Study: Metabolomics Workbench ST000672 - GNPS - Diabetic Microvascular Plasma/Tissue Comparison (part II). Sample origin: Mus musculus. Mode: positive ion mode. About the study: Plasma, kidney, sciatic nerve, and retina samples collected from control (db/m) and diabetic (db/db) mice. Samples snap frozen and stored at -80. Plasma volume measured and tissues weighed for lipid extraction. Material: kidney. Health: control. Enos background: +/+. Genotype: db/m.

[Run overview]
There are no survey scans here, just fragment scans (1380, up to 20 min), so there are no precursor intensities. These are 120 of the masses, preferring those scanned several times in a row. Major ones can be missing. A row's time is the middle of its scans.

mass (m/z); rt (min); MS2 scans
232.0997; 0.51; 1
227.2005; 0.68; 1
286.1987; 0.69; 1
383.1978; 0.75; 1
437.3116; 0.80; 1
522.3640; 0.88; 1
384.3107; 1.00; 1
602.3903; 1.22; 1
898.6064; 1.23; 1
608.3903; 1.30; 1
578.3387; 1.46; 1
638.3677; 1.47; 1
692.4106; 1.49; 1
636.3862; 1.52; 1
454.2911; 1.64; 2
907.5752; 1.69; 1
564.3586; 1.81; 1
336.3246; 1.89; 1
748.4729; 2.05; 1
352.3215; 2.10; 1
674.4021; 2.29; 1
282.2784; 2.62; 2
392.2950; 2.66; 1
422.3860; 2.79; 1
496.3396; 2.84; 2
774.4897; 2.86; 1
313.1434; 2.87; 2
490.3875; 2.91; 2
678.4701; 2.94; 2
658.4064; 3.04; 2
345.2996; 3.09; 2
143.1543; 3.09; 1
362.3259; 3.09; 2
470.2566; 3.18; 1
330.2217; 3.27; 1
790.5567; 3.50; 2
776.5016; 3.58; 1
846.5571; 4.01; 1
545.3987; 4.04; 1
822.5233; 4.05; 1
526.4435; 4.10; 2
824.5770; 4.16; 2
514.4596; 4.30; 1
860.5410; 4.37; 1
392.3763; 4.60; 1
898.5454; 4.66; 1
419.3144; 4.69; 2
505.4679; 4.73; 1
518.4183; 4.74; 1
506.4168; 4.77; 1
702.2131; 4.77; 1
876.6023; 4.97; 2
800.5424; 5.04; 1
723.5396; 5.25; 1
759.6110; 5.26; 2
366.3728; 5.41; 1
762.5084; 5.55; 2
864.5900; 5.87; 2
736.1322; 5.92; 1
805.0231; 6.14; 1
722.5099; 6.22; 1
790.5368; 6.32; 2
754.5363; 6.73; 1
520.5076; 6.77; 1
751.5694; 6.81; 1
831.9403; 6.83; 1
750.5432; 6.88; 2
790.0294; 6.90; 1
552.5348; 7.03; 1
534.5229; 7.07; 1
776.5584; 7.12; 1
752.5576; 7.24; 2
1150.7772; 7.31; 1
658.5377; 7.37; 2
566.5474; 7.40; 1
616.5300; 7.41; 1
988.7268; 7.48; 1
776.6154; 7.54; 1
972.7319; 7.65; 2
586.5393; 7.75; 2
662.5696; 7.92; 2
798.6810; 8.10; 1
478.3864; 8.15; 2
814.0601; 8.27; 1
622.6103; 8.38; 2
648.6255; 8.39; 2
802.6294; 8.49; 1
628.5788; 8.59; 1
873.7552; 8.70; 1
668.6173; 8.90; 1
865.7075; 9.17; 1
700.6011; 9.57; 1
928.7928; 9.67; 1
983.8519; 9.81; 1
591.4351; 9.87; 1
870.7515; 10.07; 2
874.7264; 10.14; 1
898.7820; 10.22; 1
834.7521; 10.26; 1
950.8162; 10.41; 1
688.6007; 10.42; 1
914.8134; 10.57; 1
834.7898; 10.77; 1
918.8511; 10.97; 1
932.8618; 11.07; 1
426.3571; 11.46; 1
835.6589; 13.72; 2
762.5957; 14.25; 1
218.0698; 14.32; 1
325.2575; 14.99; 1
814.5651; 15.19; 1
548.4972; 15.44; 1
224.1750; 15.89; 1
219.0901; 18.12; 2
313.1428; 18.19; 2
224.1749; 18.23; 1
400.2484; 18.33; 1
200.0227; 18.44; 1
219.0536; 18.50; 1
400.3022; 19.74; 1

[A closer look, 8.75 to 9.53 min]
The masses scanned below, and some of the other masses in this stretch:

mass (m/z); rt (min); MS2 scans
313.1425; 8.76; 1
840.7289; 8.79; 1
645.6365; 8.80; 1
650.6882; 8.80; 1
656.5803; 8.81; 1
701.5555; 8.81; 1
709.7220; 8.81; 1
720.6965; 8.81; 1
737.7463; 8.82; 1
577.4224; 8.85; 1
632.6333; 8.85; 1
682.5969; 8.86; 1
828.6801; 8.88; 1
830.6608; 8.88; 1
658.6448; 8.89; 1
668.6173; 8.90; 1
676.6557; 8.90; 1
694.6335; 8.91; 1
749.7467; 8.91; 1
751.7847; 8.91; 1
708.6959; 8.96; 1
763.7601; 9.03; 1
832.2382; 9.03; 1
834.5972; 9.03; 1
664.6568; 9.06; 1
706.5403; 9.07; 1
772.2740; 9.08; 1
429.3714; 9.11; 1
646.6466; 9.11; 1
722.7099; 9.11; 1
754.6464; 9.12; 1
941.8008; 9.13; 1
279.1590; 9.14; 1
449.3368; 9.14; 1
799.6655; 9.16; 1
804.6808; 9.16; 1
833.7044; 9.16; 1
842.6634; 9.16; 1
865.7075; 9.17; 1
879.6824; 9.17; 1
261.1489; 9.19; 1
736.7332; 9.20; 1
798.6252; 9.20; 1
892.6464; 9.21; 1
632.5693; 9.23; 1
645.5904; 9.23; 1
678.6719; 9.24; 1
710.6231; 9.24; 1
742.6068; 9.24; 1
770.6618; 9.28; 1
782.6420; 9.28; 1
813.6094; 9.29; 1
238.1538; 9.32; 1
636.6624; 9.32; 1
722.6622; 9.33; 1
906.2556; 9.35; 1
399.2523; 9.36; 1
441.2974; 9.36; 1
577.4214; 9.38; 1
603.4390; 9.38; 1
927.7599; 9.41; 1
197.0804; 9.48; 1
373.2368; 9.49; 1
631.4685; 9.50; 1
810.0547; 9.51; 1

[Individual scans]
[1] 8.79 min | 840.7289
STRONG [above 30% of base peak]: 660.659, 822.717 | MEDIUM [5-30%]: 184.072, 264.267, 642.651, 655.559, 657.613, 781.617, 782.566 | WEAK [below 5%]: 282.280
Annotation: Ion C50H98NO8+, likely [M+H]+ of C50H97NO8; structure open. Class: Sphingolipids.
Peak formulas, by exact mass: 264.267: C18H34N+; 282.280: C18H36NO+; 660.659: C48H84+•; 822.717: C50H96NO7+ loss of H2O

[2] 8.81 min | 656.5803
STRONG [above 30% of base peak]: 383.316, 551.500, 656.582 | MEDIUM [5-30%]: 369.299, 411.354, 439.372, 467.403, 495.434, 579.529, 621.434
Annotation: The ion is C39H78NO6+. A better scan would help confirm this.

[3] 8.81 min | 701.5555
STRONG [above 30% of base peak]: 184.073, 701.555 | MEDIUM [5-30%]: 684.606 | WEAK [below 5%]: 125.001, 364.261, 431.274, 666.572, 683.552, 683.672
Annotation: [M+H]+ of SM 34:2;O2, C39H77N2O6P (rule-based lipid annotation).
Peak formulas, by exact mass: 683.552: C39H76N2O5P+ loss of H2O; 701.555: C39H78N2O6P+ precursor

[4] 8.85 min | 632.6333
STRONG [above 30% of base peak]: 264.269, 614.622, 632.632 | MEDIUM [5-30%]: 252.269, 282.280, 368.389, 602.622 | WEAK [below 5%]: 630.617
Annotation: The ion is C42H82NO2+. Class: Sphingolipids.
Peak formulas, by exact mass: 252.269: C17H34N+; 264.269: C18H34N+; 282.280: C18H36NO+; 368.389: C24H50NO+; 602.622: C41H80NO+ loss of CH2O; 614.622: C42H80NO+ loss of H2O; 632.632: C42H82NO2+ precursor

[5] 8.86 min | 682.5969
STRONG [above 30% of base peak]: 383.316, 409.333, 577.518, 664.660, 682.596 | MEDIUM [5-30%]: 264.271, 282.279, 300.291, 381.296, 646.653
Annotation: The ion is C41H80NO6+. Class: Glycerolipids. A better scan would help confirm this.
Peak formulas, by exact mass: 282.279: C18H36NO+; 300.291: C18H38NO2+; 383.316: C23H43O4+; 409.333: C25H45O4+; 577.518: C37H69O4+; 682.596: C41H80NO6+ precursor

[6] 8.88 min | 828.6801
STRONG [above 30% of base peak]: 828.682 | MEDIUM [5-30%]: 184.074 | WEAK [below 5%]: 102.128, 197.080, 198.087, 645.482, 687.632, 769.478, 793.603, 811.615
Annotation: Level 3: PC O-40:2 | C48H94NO7P | [M+H]+.
Peak formulas, by exact mass: 102.128: C6H16N+; 687.632: C45H83O4+; 828.682: C48H95NO7P+ precursor

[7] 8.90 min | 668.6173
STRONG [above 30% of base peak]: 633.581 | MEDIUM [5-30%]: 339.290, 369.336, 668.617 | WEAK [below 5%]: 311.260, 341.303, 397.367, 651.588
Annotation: Ion C41H82NO5+, likely [M+NH4]+ of C41H78O5; structure open.
Peak formulas, by exact mass: 339.290: C21H39O3+; 369.336: C23H45O3+; 633.581: C41H77O4+ loss of H2O + NH3; 668.617: C41H82NO5+ precursor

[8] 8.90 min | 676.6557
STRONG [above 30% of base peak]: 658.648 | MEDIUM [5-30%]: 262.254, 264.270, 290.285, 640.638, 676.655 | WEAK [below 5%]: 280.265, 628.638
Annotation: A weak lead: Cer 44:2;O2, C44H85NO3, [M+H]+.
Peak formulas, by exact mass: 262.254: C18H32N+; 264.270: C18H34N+; 290.285: C20H36N+; 640.638: C44H82NO+ loss of 2 H2O; 658.648: C44H84NO2+ loss of H2O; 676.655: C44H86NO3+ precursor

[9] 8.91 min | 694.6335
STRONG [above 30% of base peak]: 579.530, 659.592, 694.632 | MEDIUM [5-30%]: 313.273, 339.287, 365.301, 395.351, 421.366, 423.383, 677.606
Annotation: Level 3: DG 40:2 | C43H80O5 | [M+NH4]+.
Peak formulas, by exact mass: 313.273: C19H37O3+; 395.351: C25H47O3+; 421.366: C27H49O3+; 423.383: C27H51O3+; 677.606: C43H81O5+ loss of NH3; 694.632: C43H84NO5+ precursor

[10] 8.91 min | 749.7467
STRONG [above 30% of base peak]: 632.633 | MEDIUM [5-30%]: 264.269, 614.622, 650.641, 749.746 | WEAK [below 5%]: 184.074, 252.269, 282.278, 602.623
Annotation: [M+NH4]+ of Cer 48:2;O2, C48H93NO3.
Peak formulas, by exact mass: 264.269: C18H34N+; 632.633: C42H82NO2+; 749.746: C48H97N2O3+ precursor

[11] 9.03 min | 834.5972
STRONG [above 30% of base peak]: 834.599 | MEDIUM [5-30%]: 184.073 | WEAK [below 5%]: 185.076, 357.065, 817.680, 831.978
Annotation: Lipid: PC 40:6 (C48H84NO8P, [M+H]+).

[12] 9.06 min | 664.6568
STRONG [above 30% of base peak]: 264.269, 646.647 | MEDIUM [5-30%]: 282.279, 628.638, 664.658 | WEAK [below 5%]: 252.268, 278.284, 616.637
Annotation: The fragments point to ceramide: Cer 18:1;O2/25:0, C43H85NO3, [M+H]+.
Peak formulas, by exact mass: 252.268: C17H34N+; 264.269: C18H34N+; 278.284: C19H36N+; 282.279: C18H36NO+; 628.638: C43H82NO+ loss of 2 H2O; 646.647: C43H84NO2+ loss of H2O; 664.658: C43H86NO3+ precursor

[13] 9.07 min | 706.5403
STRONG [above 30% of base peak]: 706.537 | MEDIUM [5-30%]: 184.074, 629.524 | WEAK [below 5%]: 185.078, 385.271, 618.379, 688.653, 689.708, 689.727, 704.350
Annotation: phosphatidylcholine; PC 30:0; C38H76NO8P; [M+H]+.
Peak formulas, by exact mass: 385.271: C18H42O6P+; 706.537: C38H77NO8P+ precursor

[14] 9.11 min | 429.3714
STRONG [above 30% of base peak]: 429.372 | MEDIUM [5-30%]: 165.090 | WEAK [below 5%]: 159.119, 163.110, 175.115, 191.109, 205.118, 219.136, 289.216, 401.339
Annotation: Best ion formula, uncertain: C29H49O2+. A better scan would help confirm this.

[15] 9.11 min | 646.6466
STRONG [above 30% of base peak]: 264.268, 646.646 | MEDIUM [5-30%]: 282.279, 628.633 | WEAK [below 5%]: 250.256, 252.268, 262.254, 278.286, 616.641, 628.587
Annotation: Elutes with scan 12, and together they fit one molecule, C43H85NO3, as [M+H]+ there and [M+H-H2O]+ here. So this ion is probably C43H84NO2+.
Peak formulas, by exact mass: 252.268: C17H34N+; 264.268: C18H34N+; 282.279: C18H36NO+; 616.641: C42H82NO+ loss of CH2O; 646.646: C43H84NO2+ precursor

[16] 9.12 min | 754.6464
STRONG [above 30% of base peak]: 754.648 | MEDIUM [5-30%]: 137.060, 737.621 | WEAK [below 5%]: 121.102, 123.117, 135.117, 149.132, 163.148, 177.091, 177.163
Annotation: Ion C52H84NO2+, likely [M+NH4]+ of C52H80O2; structure open.
Peak formulas, by exact mass: 121.102: C9H13+; 123.117: C9H15+; 135.117: C10H15+; 137.060: C8H9O2+; 149.132: C11H17+; 163.148: C12H19+; 177.091: C11H13O2+; 177.163: C13H21+; 737.621: C52H81O2+ loss of NH3; 754.648: C52H84NO2+ precursor
Ranked candidates for C52H80O2 [M+NH4]+: 2-methoxy-6-(all-trans-nonaprenyl)phenol, COc1cccc(CC=C(C)CCC=C(C)CCC=C(C)CCC=C(C)CCC=C(C)CCC=C(C)CCC=C(C)CCC=C(C)CCC=C(C)C)c1O (29%); 2-methyl-6-all-trans-nonaprenyl-1,4-benzoquinone, CC(C)=CCCC(C)=CCCC(C)=CCCC(C)=CCCC(C)=CCCC(C)=CCCC(C)=CCCC(C)=CCCC(C)=CCc1cc(O)cc(C)c1O (15%); none of these (56%)

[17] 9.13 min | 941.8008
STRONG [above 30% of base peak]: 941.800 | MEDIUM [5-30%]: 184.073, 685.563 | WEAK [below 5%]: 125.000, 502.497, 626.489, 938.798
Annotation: Tentatively CCCCCCCCCCCCC=CC(OC(=O)CCCCCCCCCCCCCCC)C(COP(=O)([O-])OCC[N+](C)(C)C)NC(=O)CCCCCCCCCCCCCCCC or a related isomer (C55H109N2O7P, [M+H]+).
Peak formulas, by exact mass: 125.000: C2H6O4P+; 685.563: C39H78N2O5P+; 941.800: C55H110N2O7P+ precursor

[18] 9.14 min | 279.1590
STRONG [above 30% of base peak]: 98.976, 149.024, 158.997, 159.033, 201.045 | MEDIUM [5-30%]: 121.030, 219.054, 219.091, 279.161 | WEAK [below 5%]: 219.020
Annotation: Likely calcium adduct ion: CaC10H27N2O4+.

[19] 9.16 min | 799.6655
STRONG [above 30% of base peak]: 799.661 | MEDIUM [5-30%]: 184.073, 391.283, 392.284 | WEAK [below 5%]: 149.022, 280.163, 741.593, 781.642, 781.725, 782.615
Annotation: [M+H]+ of SM 41:2;O2, C46H91N2O6P (rule-based lipid annotation). Sum composition; the individual chains are not resolved.
Peak formulas, by exact mass: 741.593: C42H82N2O6P+ loss of C4H10; 799.661: C46H92N2O6P+ precursor

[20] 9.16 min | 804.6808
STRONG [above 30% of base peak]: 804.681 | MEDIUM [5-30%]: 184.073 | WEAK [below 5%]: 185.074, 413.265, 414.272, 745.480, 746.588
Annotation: ether phosphatidylcholine; PC O-38:0; C46H94NO7P; [M+H]+.
Peak formulas, by exact mass: 413.265: C19H42O7P+; 804.681: C46H95NO7P+ precursor

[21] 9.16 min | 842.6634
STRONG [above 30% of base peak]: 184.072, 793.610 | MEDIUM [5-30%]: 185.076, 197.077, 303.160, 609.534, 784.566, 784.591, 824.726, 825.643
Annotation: phosphatidylcholine; PC 40:2; C48H92NO8P; [M+H]+. Only the total of carbons and double bonds is known.
Peak formulas, by exact mass: 303.160: C18H23O4+; 793.610: C47H86O7P+; 825.643: C48H90O8P+ loss of NH3

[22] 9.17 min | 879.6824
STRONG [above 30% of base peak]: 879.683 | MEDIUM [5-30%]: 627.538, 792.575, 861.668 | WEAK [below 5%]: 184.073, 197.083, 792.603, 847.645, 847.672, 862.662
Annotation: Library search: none. Formula: undetermined. Losses from the precursor: NH3 to 862.662.

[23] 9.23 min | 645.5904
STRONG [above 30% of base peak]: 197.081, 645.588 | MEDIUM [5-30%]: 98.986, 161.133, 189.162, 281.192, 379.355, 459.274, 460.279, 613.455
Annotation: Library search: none. Formula: undetermined. Small ions: 161.133 C12H17+.

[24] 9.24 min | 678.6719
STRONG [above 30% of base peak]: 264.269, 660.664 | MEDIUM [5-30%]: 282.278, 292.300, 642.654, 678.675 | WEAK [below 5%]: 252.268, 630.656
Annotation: ceramide; Cer 18:1;O2/26:0; C44H87NO3; [M+H]+.
Peak formulas, by exact mass: 264.269: C18H34N+; 282.278: C18H36NO+; 292.300: C20H38N+; 642.654: C44H84NO+ loss of 2 H2O; 660.664: C44H86NO2+ loss of H2O; 678.675: C44H88NO3+ precursor

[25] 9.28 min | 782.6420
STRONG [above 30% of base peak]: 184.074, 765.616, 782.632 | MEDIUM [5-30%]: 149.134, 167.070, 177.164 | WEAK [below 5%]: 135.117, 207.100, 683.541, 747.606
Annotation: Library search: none. Formula: undetermined. Losses from the precursor: NH3 to 765.616. Small ions: 135.117 C10H15+.

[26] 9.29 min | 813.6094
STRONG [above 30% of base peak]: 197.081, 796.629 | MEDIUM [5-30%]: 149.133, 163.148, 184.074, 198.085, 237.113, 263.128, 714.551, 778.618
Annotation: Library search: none. Formula: undetermined. Small ions: 163.148 C12H19+, 149.133 C11H17+.

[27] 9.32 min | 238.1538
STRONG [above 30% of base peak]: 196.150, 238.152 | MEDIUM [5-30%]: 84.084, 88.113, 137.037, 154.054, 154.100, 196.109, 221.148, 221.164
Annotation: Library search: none. Formula: undetermined.

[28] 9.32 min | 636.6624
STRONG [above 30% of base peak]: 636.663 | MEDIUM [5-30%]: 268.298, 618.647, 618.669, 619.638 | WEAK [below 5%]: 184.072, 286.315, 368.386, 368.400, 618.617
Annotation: Ion C42H86NO2+, likely [M+H]+ of C42H85NO2; structure open.

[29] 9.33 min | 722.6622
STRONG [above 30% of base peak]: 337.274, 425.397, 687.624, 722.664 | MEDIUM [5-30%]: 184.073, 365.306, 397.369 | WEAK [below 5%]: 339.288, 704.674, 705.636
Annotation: Fragments are those of a diacylglycerol. Mass fits DG 18:2_24:0, C45H84O5, as [M+NH4]+.
Peak formulas, by exact mass: 337.274: C21H37O3+; 365.306: C23H41O3+; 397.369: C25H49O3+; 425.397: C27H53O3+; 705.636: C45H85O5+ loss of NH3; 722.664: C45H88NO5+ precursor

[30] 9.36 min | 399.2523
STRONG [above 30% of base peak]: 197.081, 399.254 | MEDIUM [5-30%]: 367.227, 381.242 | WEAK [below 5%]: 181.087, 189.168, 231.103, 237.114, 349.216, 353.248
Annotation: The ion is C25H35O4+.
Peak formulas, by exact mass: 181.087: C10H13O3+; 197.081: C10H13O4+; 231.103: C14H15O3+; 349.216: C24H29O2+; 353.248: C24H33O2+ loss of CH2O2; 367.227: C24H31O3+ loss of CH4O; 381.242: C25H33O3+ loss of H2O; 399.254: C25H35O4+ precursor
Ranked candidates for C25H34O4 [M+H]+: COC1=C(OC)C(=O)C(CCCCCCCCCCc2ccccc2)=C(C)C1=O (34%); none of these (66%)

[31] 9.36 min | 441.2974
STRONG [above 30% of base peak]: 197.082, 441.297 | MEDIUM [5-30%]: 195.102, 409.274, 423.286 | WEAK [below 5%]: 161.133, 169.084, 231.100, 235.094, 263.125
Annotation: Best ion formula, uncertain: C28H41O4+. This spectrum alone may not be enough to confirm it.
Peak formulas, by exact mass: 161.133: C12H17+; 195.102: C11H15O3+; 197.082: C10H13O4+; 231.100: C14H15O3+; 409.274: C27H37O3+ loss of CH4O; 441.297: C28H41O4+ precursor

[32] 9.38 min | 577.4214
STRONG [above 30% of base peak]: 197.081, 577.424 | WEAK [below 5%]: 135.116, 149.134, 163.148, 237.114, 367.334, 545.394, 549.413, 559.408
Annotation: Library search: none. Ranked ion formulas (unconfirmed): C33H57N2O6+ 0.71. Top candidate: [M+H]+ of C33H56N2O6. Under C33H57N2O6+: assigned product ions: 559.408 C33H55N2O5+, 545.394 C32H53N2O5+, 237.114 C13H17O4+, 197.081 C10H13O4+, 149.134 C11H17+.

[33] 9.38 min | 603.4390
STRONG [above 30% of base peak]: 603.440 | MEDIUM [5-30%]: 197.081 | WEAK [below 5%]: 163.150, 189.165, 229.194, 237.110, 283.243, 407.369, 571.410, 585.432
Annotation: Formula only (level 4): C40H58O4, [M+H]+.
Peak formulas, by exact mass: 189.165: C14H21+; 197.081: C10H13O4+; 229.194: C17H25+; 283.243: C21H31+; 407.369: C30H47+; 585.432: C40H57O3+ loss of H2O; 603.440: C40H59O4+ precursor

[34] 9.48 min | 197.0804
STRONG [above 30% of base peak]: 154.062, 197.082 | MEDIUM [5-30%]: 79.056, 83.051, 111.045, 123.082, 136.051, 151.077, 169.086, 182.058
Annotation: The ion is C10H13O4+. A better scan would help confirm this.

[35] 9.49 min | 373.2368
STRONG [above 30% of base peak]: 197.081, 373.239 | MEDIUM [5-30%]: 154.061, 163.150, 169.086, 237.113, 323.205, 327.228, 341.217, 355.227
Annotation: Ion C23H33O4+, likely [M+H]+ of C23H32O4; structure open.
Peak formulas, by exact mass: 169.086: C9H13O3+; 197.081: C10H13O4+; 237.113: C13H17O4+; 355.227: C23H31O3+ loss of H2O; 373.239: C23H33O4+ precursor
Ranked candidates for C23H32O4 [M+H]+: COC1=CC(=O)C(OC)=C(CC=C(C)CCC=C(C)CCC=C(C)C)C1=O (15%); COC1=CC(=O)C(=O)C(CC=C(C)CCC=C(C)CCC=C(C)C)=C1OC (9%); Metachromin T, COc1cc(OC)c2c(c1O)C=CC(C)(CCC1(C)CCC=C(C)C1C)O2 (4%); none of these (72%)

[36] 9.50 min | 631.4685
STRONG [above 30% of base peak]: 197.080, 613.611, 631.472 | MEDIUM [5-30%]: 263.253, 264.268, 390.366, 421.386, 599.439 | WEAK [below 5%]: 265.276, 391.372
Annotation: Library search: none. Formula: undetermined.

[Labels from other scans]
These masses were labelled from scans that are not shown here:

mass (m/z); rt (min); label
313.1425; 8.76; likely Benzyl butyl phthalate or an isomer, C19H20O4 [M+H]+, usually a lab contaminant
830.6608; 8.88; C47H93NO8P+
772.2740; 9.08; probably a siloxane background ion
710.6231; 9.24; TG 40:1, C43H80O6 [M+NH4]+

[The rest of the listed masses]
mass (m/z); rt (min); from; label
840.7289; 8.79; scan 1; probably C50H97NO8 [M+H]+
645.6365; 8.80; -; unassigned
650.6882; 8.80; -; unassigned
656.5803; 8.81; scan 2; probably C39H78NO6+
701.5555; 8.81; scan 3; SM 34:2;O2, C39H77N2O6P [M+H]+
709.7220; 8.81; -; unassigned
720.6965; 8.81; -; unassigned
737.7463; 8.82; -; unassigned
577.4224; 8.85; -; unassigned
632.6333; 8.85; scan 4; C42H82NO2+
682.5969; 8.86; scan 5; probably C41H80NO6+
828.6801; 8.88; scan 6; PC O-40:2, C48H94NO7P [M+H]+
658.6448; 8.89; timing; probably [M+H-H2O]+ of the molecule that gives 676.6557 (tentatively Cer 44:2;O2)
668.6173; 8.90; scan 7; probably C41H78O5 [M+NH4]+
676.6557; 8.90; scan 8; tentatively Cer 44:2;O2, C44H85NO3 [M+H]+
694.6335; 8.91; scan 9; DG 40:2, C43H80O5 [M+NH4]+
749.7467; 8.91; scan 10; Cer 48:2;O2, C48H93NO3 [M+NH4]+
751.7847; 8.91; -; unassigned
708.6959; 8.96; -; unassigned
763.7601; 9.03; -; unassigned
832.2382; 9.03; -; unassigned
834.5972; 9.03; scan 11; PC 40:6, C48H84NO8P [M+H]+
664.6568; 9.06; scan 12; Cer 18:1;O2/25:0, C43H85NO3 [M+H]+
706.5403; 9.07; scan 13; PC 30:0, C38H76NO8P [M+H]+
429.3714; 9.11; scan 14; tentatively C29H49O2+
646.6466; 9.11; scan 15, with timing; probably [M+H-H2O]+ of the molecule that gives 664.6568 (Cer 18:1;O2/25:0)
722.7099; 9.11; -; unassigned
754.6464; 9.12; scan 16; probably C52H80O2 [M+NH4]+
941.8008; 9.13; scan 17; tentatively CCCCCCCCCCCCC=CC(OC(=O)CCCCCCCCCCCCCCC)C(COP(=O)([O-])OCC[N+](C)(C)C)NC(=O)CCCCCCCCCCCCCCCC or an isomer, C55H109N2O7P [M+H]+
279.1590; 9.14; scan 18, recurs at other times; probably a calcium adduct ion (perhaps background, or a peak's tail)
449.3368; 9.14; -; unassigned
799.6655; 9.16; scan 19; SM 41:2;O2, C46H91N2O6P [M+H]+
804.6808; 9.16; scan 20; PC O-38:0, C46H94NO7P [M+H]+
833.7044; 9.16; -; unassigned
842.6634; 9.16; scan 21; PC 40:2, C48H92NO8P [M+H]+
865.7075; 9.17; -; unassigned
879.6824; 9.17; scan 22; unassigned
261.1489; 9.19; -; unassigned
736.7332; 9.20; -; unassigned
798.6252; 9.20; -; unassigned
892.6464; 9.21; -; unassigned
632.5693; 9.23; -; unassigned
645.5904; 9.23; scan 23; unassigned
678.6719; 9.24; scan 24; Cer 18:1;O2/26:0, C44H87NO3 [M+H]+
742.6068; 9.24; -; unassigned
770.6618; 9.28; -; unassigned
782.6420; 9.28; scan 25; unassigned
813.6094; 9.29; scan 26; unassigned
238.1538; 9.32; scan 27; unassigned
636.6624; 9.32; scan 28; probably C42H85NO2 [M+H]+
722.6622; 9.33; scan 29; DG 18:2_24:0, C45H84O5 [M+NH4]+
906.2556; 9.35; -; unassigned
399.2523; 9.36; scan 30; C25H35O4+
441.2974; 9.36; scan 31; tentatively C28H41O4+
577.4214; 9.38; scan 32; unassigned
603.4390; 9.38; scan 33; probably C40H58O4 [M+H]+
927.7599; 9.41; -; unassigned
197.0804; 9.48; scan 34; probably C10H13O4+
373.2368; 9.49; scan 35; probably C23H32O4 [M+H]+
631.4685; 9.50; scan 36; unassigned
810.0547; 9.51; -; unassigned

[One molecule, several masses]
- At 8.90 min, 2 masses probably come from one molecule, tentatively Cer 44:2;O2 (C44H85NO3): 676.6557 [M+H]+ and 658.6448 [M+H-H2O]+.
- At 9.06 min, 2 masses probably come from one molecule, Cer 18:1;O2/25:0 (C43H85NO3): 664.6568 [M+H]+ and 646.6466 [M+H-H2O]+.